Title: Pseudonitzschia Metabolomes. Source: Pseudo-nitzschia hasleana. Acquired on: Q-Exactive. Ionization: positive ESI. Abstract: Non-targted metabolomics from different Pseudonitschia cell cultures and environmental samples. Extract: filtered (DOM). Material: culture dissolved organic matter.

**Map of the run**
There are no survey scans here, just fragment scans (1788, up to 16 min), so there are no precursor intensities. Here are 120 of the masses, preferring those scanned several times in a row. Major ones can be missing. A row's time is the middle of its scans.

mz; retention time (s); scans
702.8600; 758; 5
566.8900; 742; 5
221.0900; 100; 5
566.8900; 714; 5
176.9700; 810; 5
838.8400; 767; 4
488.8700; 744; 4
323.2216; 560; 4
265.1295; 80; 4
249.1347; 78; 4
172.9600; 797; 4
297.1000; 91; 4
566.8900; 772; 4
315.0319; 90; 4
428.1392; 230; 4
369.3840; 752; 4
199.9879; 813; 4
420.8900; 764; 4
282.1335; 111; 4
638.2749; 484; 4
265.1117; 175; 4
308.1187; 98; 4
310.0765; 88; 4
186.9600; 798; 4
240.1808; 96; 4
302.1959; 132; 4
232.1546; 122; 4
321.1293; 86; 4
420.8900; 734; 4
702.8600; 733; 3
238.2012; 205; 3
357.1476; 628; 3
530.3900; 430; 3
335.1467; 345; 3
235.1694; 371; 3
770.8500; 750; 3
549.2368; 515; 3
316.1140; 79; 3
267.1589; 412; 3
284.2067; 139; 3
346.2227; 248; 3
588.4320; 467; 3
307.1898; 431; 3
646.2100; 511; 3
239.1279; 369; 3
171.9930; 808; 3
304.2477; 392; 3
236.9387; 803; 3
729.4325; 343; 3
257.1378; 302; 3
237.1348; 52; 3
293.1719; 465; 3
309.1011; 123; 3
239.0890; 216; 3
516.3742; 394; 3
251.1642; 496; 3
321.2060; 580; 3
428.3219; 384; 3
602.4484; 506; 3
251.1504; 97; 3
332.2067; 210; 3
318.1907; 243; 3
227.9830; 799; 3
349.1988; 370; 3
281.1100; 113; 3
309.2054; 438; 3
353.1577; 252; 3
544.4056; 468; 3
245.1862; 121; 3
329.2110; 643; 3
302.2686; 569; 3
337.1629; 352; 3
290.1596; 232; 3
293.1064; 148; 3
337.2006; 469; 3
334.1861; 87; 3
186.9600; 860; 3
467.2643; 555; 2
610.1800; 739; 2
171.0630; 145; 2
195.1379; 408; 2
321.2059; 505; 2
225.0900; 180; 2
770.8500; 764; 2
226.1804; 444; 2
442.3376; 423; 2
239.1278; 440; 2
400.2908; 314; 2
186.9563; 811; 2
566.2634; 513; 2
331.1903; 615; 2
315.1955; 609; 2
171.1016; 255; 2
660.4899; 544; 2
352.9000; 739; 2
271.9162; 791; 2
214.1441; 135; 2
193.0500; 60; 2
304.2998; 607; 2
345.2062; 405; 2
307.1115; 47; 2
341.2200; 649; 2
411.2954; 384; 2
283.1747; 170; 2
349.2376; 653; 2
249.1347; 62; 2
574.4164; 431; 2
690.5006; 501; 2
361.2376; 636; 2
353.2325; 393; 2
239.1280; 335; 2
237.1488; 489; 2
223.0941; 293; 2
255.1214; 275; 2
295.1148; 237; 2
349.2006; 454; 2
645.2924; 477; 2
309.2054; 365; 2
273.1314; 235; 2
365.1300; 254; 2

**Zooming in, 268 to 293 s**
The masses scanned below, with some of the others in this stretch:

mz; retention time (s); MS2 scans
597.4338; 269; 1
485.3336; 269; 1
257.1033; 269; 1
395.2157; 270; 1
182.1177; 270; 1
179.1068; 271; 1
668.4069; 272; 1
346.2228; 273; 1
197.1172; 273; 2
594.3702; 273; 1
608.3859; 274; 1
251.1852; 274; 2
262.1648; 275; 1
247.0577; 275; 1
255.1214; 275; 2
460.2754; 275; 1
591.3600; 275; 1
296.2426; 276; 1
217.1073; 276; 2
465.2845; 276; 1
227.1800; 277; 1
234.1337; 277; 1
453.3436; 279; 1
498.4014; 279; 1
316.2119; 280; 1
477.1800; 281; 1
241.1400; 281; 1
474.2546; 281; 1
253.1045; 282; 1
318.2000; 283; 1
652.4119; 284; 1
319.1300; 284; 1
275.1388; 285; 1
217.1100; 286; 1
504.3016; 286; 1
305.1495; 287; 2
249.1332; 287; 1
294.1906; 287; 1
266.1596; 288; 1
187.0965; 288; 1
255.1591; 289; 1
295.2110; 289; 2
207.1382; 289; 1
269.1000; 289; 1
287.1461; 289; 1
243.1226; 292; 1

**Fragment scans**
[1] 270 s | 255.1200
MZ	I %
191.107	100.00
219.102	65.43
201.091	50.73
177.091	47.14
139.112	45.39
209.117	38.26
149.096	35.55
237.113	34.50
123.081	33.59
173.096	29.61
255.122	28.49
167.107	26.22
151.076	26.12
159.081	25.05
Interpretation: Tentative composition C11H20NaO5+. This spectrum alone may not be enough to confirm it.

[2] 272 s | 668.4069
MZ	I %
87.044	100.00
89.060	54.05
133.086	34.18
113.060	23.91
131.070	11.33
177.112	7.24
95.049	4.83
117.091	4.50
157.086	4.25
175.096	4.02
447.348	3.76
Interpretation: By mass alone: 133.086 C6H13O3+, 131.070 C6H11O3+, 113.060 C6H9O2+, 89.060 C4H9O2+, 87.044 C4H7O2+. Often a marker: 133.086 (polyethylene glycol unit), 89.060 (polyethylene glycol unit); isomers are possible.

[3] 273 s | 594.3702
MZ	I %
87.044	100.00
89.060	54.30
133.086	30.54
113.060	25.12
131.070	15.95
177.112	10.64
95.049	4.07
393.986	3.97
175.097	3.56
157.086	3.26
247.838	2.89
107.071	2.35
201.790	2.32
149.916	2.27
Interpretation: Ion C25H56NO14+, likely [M+NH4]+ of C25H52O14; structure open. Confidence 0.78.
Fragment ions: m/z 87.044 C4H7O2+ | m/z 89.060 C4H9O2+ | m/z 95.049 C6H7O+ | m/z 113.060 C6H9O2+ | m/z 131.070 C6H11O3+ | m/z 133.086 C6H13O3+ | m/z 177.112 C8H17O4+

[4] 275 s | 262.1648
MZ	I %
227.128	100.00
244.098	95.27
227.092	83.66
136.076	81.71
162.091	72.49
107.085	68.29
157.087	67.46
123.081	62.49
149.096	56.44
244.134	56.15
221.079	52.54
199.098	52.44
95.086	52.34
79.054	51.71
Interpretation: Tentative composition C12H24NO5+. This ion alone may not settle the call. Confidence 0.60.
Fragment ions: m/z 79.054 C6H7+ | m/z 95.086 C7H11+ | m/z 107.085 C8H11+ | m/z 123.081 C8H11O+ | m/z 136.076 C8H10NO+ | m/z 149.096 C10H13O+ | m/z 157.087 C8H13O3+ | m/z 162.091 C10H12NO+ | m/z 227.128 C12H19O4+ (H2O + NH3 lost)

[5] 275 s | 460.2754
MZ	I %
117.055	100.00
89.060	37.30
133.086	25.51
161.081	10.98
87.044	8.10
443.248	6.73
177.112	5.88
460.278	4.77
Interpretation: Likely COC(=O)COCCOCCOCCOCCOCCOCCOCCOCCO (C19H38O11, [M+NH4]+). Confidence 0.74. Class: Carboxylic acids and derivatives.
Ranked candidates for C19H38O11 [M+NH4]+: COC(=O)COCCOCCOCCOCCOCCOCCOCCOCCO (74%) | O=C(O)CCOCCOCCOCCOCCOCCOCCOCCOCCO (5%) | not listed (21%)
Fragment ions: m/z 87.044 C4H7O2+ | m/z 89.060 C4H9O2+ (*CCOCCO) | m/z 117.055 C5H9O3+ | m/z 133.086 C6H13O3+ (*CCOCCOCCO) | m/z 161.081 C7H13O4+ | m/z 177.112 C8H17O4+ (*CCOCCOCCOCCO) | m/z 443.248 C19H39O11+ (NH3 lost) | m/z 460.278 precursor

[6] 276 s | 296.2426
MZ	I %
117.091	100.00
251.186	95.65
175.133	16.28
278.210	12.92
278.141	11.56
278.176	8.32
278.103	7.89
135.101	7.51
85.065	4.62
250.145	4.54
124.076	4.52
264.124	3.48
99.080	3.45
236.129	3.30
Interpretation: Tentatively CCOCC(C)OCC(C)OCC(C)OCC(C)O (C14H30O5, [M+NH4]+). Confidence 0.60. Class: Organooxygen compounds.
Ranked candidates for C14H30O5 [M+NH4]+: CCOCC(C)OCC(C)OCC(C)OCC(C)O (60%) | 2-[2-[2-(2-ethoxypropoxy)propoxy]propoxy]propan-1-ol, CCOC(C)COC(C)COC(C)COC(C)CO (6%) | not listed (34%)
Fragment ions: m/z 85.065 C5H9O+ | m/z 117.091 C6H13O2+ | m/z 135.101 C6H15O3+ | m/z 251.186 C12H27O5+ (C2H7N lost)

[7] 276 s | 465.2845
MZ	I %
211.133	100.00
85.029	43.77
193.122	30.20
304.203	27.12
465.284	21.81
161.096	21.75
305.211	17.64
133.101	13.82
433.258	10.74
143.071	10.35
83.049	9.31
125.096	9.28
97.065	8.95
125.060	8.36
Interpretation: Mass differences fit CH4O to 433.258. Tentative formulas, best first: C26H41O7+ 0.80. Top candidate: [M+H]+ of C26H40O7. If C26H41O7+: assigned product ions: 433.258 C25H37O6+, 305.211 C19H29O3+, 211.133 C12H19O3+, 193.122 C12H17O2+, 161.096 C11H13O+, 143.071 C7H11O3+, 133.101 C10H13+, 125.096 C8H13O+, 125.060 C7H9O2+, 97.065 C6H9O+, 85.029 C4H5O2+, 83.049 C5H7O+.

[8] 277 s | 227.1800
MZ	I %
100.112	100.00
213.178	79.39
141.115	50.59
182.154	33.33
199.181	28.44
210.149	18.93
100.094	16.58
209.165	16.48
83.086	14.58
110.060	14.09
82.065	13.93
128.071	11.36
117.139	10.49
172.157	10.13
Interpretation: By mass alone: 83.086 C6H11+.

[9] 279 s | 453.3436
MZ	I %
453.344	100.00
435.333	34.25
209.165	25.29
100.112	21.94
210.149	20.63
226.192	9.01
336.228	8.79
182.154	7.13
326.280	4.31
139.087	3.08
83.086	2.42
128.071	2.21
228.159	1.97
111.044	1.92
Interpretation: The ion is C24H45N4O4+. Confidence 1.00.
Fragment ions: m/z 83.086 C6H11+ | m/z 100.112 C6H14N+ | m/z 111.044 C6H7O2+ | m/z 128.071 C6H10NO2+ | m/z 139.087 C7H11N2O+ | m/z 182.154 C11H20NO+ | m/z 209.165 C12H21N2O+ | m/z 210.149 C12H20NO2+ | m/z 226.192 C12H24N3O+ | m/z 228.159 C12H22NO3+ | m/z 326.280 C18H36N3O2+ | m/z 336.228 C18H30N3O3+ | m/z 435.333 C24H43N4O3+ (H2O lost) | m/z 453.344 precursor

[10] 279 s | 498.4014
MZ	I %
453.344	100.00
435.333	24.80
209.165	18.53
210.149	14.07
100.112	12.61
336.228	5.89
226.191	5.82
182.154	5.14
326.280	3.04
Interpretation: Tentative composition C25H56NO8+. This spectrum alone may not be enough to confirm it. Confidence 0.60.
Ranked candidates for C25H52O8 [M+NH4]+: CCCCCCCCCCCOCCOCCOCCOCCOCCOCCOCCO (35%) | not listed (65%)
Fragment ions: m/z 182.154 C11H20NO+ | m/z 210.149 C12H20NO2+ | m/z 435.333 C23H47O7+ | m/z 453.344 C23H49O8+ (C2H7N lost)

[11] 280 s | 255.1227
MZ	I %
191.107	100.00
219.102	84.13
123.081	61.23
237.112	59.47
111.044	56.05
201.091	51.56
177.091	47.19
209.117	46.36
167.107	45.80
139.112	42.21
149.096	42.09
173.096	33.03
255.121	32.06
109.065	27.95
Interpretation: The ion is C13H19O5+. Confidence 1.00.
Fragment ions: m/z 109.065 C7H9O+ | m/z 111.044 C6H7O2+ | m/z 123.081 C8H11O+ | m/z 139.112 C9H15O+ | m/z 149.096 C10H13O+ | m/z 167.107 C10H15O2+ (C3H4O3 lost) | m/z 173.096 C12H13O+ | m/z 177.091 C11H13O2+ (C2H6O3 lost) | m/z 191.107 C12H15O2+ (CH2O2 + H2O lost) | m/z 201.091 C13H13O2+ (3 H2O lost) | m/z 209.117 C12H17O3+ (CH2O2 lost) | m/z 219.102 C13H15O3+ (2 H2O lost) | m/z 237.112 C13H17O4+ (H2O lost) | m/z 255.121 precursor

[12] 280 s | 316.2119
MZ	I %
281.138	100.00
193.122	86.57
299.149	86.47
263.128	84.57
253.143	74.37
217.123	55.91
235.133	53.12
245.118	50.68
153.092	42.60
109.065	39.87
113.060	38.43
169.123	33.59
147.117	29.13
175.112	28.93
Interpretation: Tentative composition C16H30NO5+. This ion alone may not settle the call. Confidence 0.76.
Fragment ions: m/z 109.065 C7H9O+ | m/z 113.060 C6H9O2+ | m/z 147.117 C11H15+ | m/z 153.092 C9H13O2+ | m/z 169.123 C10H17O2+ | m/z 217.123 C14H17O2+ | m/z 235.133 C14H19O3+ | m/z 253.143 C14H21O4+

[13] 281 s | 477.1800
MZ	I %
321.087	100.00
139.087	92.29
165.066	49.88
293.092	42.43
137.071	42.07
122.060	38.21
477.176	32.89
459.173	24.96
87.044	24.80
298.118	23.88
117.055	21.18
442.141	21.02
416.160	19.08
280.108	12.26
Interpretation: Level 4: C23H21FN8O3 | [M+H]+.
Fragment ions: m/z 87.044 C4H7O2+ | m/z 117.055 C5H9O3+ | m/z 122.060 C7H8NO+ | m/z 137.071 C7H9N2O+ | m/z 139.087 C7H11N2O+ | m/z 165.066 C8H9N2O2+ | m/z 280.108 C16H14N3O2+ | m/z 298.118 C16H16N3O3+ | m/z 321.087 C11H10FN8O3+ | m/z 416.160 C22H20N6O3+• | m/z 442.141 C23H17FN7O2+ (H2O + NH3 lost) | m/z 477.176 precursor

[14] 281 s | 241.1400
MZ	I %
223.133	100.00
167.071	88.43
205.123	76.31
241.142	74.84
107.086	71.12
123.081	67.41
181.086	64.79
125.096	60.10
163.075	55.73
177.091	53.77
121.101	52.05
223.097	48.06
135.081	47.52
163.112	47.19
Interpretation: No annotation.

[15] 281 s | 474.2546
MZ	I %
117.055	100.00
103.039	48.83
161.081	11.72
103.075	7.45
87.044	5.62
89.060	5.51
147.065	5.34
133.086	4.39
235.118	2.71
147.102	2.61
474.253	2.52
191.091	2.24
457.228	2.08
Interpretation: Likely COC(=O)COCCOCCOCCOCCOCCOCCOCCOCC(=O)O (C19H36O12, [M+NH4]+). Confidence 0.72.
Ranked candidates for C19H36O12 [M+NH4]+: COC(=O)COCCOCCOCCOCCOCCOCCOCCOCC(=O)O (72%) | not listed (28%)
Fragment ions: m/z 87.044 C4H7O2+ | m/z 89.060 C4H9O2+ | m/z 103.039 C4H7O3+ | m/z 103.075 C5H11O2+ | m/z 117.055 C5H9O3+ (*CCOCC(=O)OC) | m/z 133.086 C6H13O3+ | m/z 147.065 C6H11O4+ | m/z 161.081 C7H13O4+ (*CCOCCOCC(=O)OC) | m/z 474.253 precursor

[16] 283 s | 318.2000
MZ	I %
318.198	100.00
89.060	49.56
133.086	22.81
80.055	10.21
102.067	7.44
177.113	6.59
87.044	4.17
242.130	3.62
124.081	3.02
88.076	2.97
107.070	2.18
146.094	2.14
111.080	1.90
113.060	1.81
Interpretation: By mass alone: 133.086 C6H13O3+, 89.060 C4H9O2+, 88.076 C4H10NO+, 87.044 C4H7O2+. Often a marker: 133.086 (polyethylene glycol unit), 89.060 (polyethylene glycol unit); isomers are possible.

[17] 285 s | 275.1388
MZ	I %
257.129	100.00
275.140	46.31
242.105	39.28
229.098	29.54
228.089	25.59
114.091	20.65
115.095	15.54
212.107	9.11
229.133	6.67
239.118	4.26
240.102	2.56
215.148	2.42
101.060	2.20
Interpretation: Ion C15H19N2O3+, likely [M+H]+ of C15H18N2O3; structure open. Confidence 0.92.
Fragment ions: m/z 114.091 C6H12NO+ | m/z 212.107 C14H14NO+ (CH5NO2 lost) | m/z 228.089 C13H12N2O2+• | m/z 229.098 C13H13N2O2+ (C2H6O lost) | m/z 229.133 C14H17N2O+ (CH2O2 lost) | m/z 239.118 C15H15N2O+ (2 H2O lost) | m/z 242.105 C14H14N2O2+• | m/z 257.129 C15H17N2O2+ (H2O lost) | m/z 275.140 precursor

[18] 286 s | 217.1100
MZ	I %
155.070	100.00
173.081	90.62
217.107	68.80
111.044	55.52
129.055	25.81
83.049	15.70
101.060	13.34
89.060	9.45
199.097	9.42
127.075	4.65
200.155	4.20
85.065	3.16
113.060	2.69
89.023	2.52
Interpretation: By mass alone: 83.049 C5H7O+.

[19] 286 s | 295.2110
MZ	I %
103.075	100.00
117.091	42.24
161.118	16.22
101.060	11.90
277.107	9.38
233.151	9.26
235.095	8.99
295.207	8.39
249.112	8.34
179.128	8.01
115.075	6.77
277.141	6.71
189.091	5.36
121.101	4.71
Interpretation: Ion C14H31O6+, likely [M+H]+ of C14H30O6; structure open. Confidence 0.94. Class: Organooxygen compounds.
Ranked candidates for C14H30O6 [M+H]+: CC(O)COC(C)COC(C)COC(C)COCCO (in silico) (14%) | CC(O)COCC(C)OCCOC(C)COCC(C)O (3%) | not listed (83%)
Fragment ions: m/z 101.060 C5H9O2+ | m/z 103.075 C5H11O2+ | m/z 115.075 C6H11O2+ | m/z 117.091 C6H13O2+ | m/z 121.101 C9H13+ | m/z 161.118 C8H17O3+ | m/z 179.128 C8H19O4+

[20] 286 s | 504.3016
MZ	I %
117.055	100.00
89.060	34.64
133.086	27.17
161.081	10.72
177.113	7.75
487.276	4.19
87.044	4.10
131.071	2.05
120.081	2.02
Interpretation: Likely COC(=O)COCCOCCOCCOCCOCCOCCOCCOCCOCCO (C21H42O12, [M+NH4]+). Confidence 0.79.
Ranked candidates for C21H42O12 [M+NH4]+: COC(=O)COCCOCCOCCOCCOCCOCCOCCOCCOCCO (79%) | not listed (21%)
Fragment ions: m/z 87.044 C4H7O2+ | m/z 89.060 C4H9O2+ (*CCOCCO) | m/z 117.055 C5H9O3+ | m/z 133.086 C6H13O3+ (*CCOCCOCCO) | m/z 161.081 C7H13O4+ | m/z 177.113 C8H17O4+ (*CCOCCOCCOCCO) | m/z 487.276 C21H43O12+ (NH3 lost)

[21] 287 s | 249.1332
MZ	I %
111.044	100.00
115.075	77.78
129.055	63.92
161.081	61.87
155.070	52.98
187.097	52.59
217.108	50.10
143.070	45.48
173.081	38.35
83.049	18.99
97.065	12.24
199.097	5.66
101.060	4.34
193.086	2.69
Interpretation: Ion C11H21O6+, likely [M+H]+ of C11H20O6; structure open. Confidence 0.99.
Ranked candidates for C11H20O6 [M+H]+: 6-O-[2-(2-hydroxyethoxy)ethyl] 1-O-methyl hexanedioate, COC(=O)CCCCC(=O)OCCOCCO (in silico) (13%) | O=C(O)CCCCCC(=O)OCCOCCO (in silico) (4%) | not listed (83%)
Fragment ions: m/z 83.049 C5H7O+ | m/z 97.065 C6H9O+ | m/z 101.060 C5H9O2+ | m/z 111.044 C6H7O2+ | m/z 115.075 C6H11O2+ | m/z 129.055 C6H9O3+ | m/z 143.070 C7H11O3+ | m/z 155.070 C8H11O3+ | m/z 161.081 C7H13O4+ (C4H8O2 lost) | m/z 173.081 C8H13O4+ (C3H8O2 lost) | m/z 187.097 C9H15O4+ (C2H6O2 lost) | m/z 199.097 C10H15O4+ | m/z 217.108 C10H17O5+ (CH4O lost)

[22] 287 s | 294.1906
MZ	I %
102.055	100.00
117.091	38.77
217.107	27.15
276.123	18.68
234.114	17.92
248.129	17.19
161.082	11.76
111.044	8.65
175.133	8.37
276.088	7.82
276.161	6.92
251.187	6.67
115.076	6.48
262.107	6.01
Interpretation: Tentative composition C13H28NO6+. This scan alone may not settle the call. Confidence 0.79.
Fragment ions: m/z 111.044 C6H7O2+ | m/z 115.076 C6H11O2+ | m/z 117.091 C6H13O2+ | m/z 175.133 C9H19O3+ | m/z 217.107 C10H17O5+ | m/z 251.187 C12H27O5+ (HNCO lost)

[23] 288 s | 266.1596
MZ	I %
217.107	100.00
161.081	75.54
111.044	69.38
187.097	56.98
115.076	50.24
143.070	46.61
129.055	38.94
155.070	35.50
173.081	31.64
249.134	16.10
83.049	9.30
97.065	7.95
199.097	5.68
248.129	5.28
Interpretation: Appears at about the same time as scan 21, and together they fit one molecule, C11H20O6, as [M+H]+ there and [M+NH4]+ here. The ion is then C11H24NO6+.
Ranked candidates for C11H20O6 [M+NH4]+: 6-O-[2-(2-hydroxyethoxy)ethyl] 1-O-methyl hexanedioate, COC(=O)CCCCC(=O)OCCOCCO (in silico) (15%) | O=C(O)CCCCCC(=O)OCCOCCO (in silico) (3%) | not listed (82%)
Fragment ions: m/z 83.049 C5H7O+ | m/z 97.065 C6H9O+ | m/z 111.044 C6H7O2+ | m/z 115.076 C6H11O2+ | m/z 129.055 C6H9O3+ | m/z 143.070 C7H11O3+ | m/z 155.070 C8H11O3+ | m/z 161.081 C7H13O4+ | m/z 173.081 C8H13O4+ | m/z 187.097 C9H15O4+ | m/z 199.097 C10H15O4+ | m/z 217.107 C10H17O5+ | m/z 249.134 C11H21O6+ (NH3 lost)

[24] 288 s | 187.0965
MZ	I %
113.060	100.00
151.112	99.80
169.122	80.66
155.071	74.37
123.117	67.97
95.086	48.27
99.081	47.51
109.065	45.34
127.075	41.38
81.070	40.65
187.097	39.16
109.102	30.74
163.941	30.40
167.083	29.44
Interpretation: Ion C9H15O4+, likely [M+H]+ of C9H14O4; structure open. Confidence 0.76.
Fragment ions: m/z 81.070 C6H9+ | m/z 95.086 C7H11+ (C2H4O4 lost) | m/z 99.081 C6H11O+ (C3H4O3 lost) | m/z 109.065 C7H9O+ (C2H6O3 lost) | m/z 109.102 C8H13+ (CH2O4 lost) | m/z 113.060 C6H9O2+ (C3H6O2 lost) | m/z 127.075 C7H11O2+ (C2H4O2 lost) | m/z 155.071 C8H11O3+ (CH4O lost) | m/z 187.097 precursor

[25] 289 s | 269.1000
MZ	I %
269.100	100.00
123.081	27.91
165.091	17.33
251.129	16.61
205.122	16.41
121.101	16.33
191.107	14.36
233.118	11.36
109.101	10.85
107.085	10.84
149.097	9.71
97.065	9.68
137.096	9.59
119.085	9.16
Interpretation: By mass alone: 137.096 C9H13O+, 123.081 C8H11O+, 119.085 C9H11+, 109.101 C8H13+, 107.085 C8H11+, 97.065 C6H9O+.

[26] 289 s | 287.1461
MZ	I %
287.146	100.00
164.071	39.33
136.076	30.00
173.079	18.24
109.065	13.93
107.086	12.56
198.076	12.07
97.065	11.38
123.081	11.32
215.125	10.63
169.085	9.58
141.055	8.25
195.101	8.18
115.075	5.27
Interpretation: Tentative composition C10H19N6O4+. Confidence 0.65.
Ranked candidates for C10H18N6O4 [M+H]+: 5,6-bis(azidomethyl)-2,3-dimethoxy-2,3-dimethyl-1,4-dioxane, COC1(C)OC(CN=[N+]=[N-])C(CN=[N+]=[N-])OC1(C)OC (40%) | not listed (60%)
Fragment ions: m/z 97.065 C6H9O+ | m/z 115.075 C6H11O2+ | m/z 195.101 C9H13N3O2+• | m/z 215.125 C7H15N6O2+ (C3H4O2 lost) | m/z 287.146 precursor

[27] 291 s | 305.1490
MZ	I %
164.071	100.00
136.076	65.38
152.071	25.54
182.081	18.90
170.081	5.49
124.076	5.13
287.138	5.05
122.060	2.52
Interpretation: The ion is C16H21N2O4+. Confidence 1.00. Class: Pyridines and derivatives.
Fragment ions: m/z 124.076 C7H10NO+ | m/z 136.076 C8H10NO+ | m/z 152.071 C8H10NO2+ | m/z 164.071 C9H10NO2+ | m/z 170.081 C8H12NO3+ | m/z 182.081 C9H12NO3+ | m/z 287.138 C16H19N2O3+ (H2O lost)

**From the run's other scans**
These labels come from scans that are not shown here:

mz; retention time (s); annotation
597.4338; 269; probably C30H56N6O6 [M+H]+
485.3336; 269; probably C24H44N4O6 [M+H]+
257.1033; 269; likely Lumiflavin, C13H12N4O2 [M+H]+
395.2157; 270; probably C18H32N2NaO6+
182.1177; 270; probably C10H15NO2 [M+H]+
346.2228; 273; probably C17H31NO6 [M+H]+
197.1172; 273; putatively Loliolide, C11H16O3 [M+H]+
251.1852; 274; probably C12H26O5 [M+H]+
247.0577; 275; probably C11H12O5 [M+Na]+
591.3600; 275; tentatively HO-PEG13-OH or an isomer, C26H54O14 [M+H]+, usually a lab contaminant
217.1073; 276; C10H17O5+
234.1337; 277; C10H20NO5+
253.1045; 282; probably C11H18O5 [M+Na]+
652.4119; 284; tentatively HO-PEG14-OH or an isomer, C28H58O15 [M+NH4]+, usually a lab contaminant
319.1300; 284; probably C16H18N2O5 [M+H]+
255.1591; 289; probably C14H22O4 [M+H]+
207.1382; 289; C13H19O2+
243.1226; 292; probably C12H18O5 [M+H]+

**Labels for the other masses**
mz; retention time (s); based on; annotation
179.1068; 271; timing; probably [M+H-H2O]+ of the molecule that gives 197.1172 (putatively Loliolide)
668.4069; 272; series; likely a PEG-type polymer or detergent, in a series with steps of C2H4O
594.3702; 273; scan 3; probably C25H52O14 [M+NH4]+
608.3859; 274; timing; probably [M+NH4]+ of the molecule that gives 591.3600 (tentatively HO-PEG13-OH or an isomer), usually a lab contaminant
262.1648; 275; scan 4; tentatively C12H24NO5+
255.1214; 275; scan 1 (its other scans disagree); tentatively C11H20NaO5+
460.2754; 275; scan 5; likely COC(=O)COCCOCCOCCOCCOCCOCCOCCOCCO, C19H38O11 [M+NH4]+, usually a lab contaminant
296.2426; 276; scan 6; tentatively CCOCC(C)OCC(C)OCC(C)OCC(C)O, C14H30O5 [M+NH4]+, usually a lab contaminant
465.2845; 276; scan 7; not assigned
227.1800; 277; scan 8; not assigned
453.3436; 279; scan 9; C24H45N4O4+
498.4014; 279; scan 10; tentatively C25H56NO8+
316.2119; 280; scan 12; tentatively C16H30NO5+
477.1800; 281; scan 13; probably C23H21FN8O3 [M+H]+
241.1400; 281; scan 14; not assigned
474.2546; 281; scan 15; likely COC(=O)COCCOCCOCCOCCOCCOCCOCCOCC(=O)O, C19H36O12 [M+NH4]+, usually a lab contaminant
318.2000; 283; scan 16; not assigned
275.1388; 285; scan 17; probably C15H18N2O3 [M+H]+
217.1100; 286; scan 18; not assigned
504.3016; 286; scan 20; likely COC(=O)COCCOCCOCCOCCOCCOCCOCCOCCOCCO, C21H42O12 [M+NH4]+, usually a lab contaminant
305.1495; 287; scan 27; C16H21N2O4+
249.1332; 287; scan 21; probably C11H20O6 [M+H]+
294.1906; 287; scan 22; tentatively C13H28NO6+
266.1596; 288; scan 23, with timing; probably [M+NH4]+ of the molecule that gives 249.1332 (C11H20O6)
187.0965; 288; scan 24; probably C9H14O4 [M+H]+
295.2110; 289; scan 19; probably C14H30O6 [M+H]+
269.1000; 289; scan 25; not assigned
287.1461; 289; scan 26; tentatively C10H19N6O4+

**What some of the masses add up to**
- At 273 s, 2 masses probably come from one molecule, putatively Loliolide (C11H16O3): 197.1172 [M+H]+ and 179.1068 [M+H-H2O]+.
- At 275 s, 2 masses probably come from one molecule, tentatively HO-PEG13-OH or an isomer (C26H54O14), usually a lab contaminant: 591.3600 [M+H]+ and 608.3859 [M+NH4]+.
- At 287 s, 2 masses probably come from one molecule, C11H20O6: 249.1332 [M+H]+ and 266.1596 [M+NH4]+.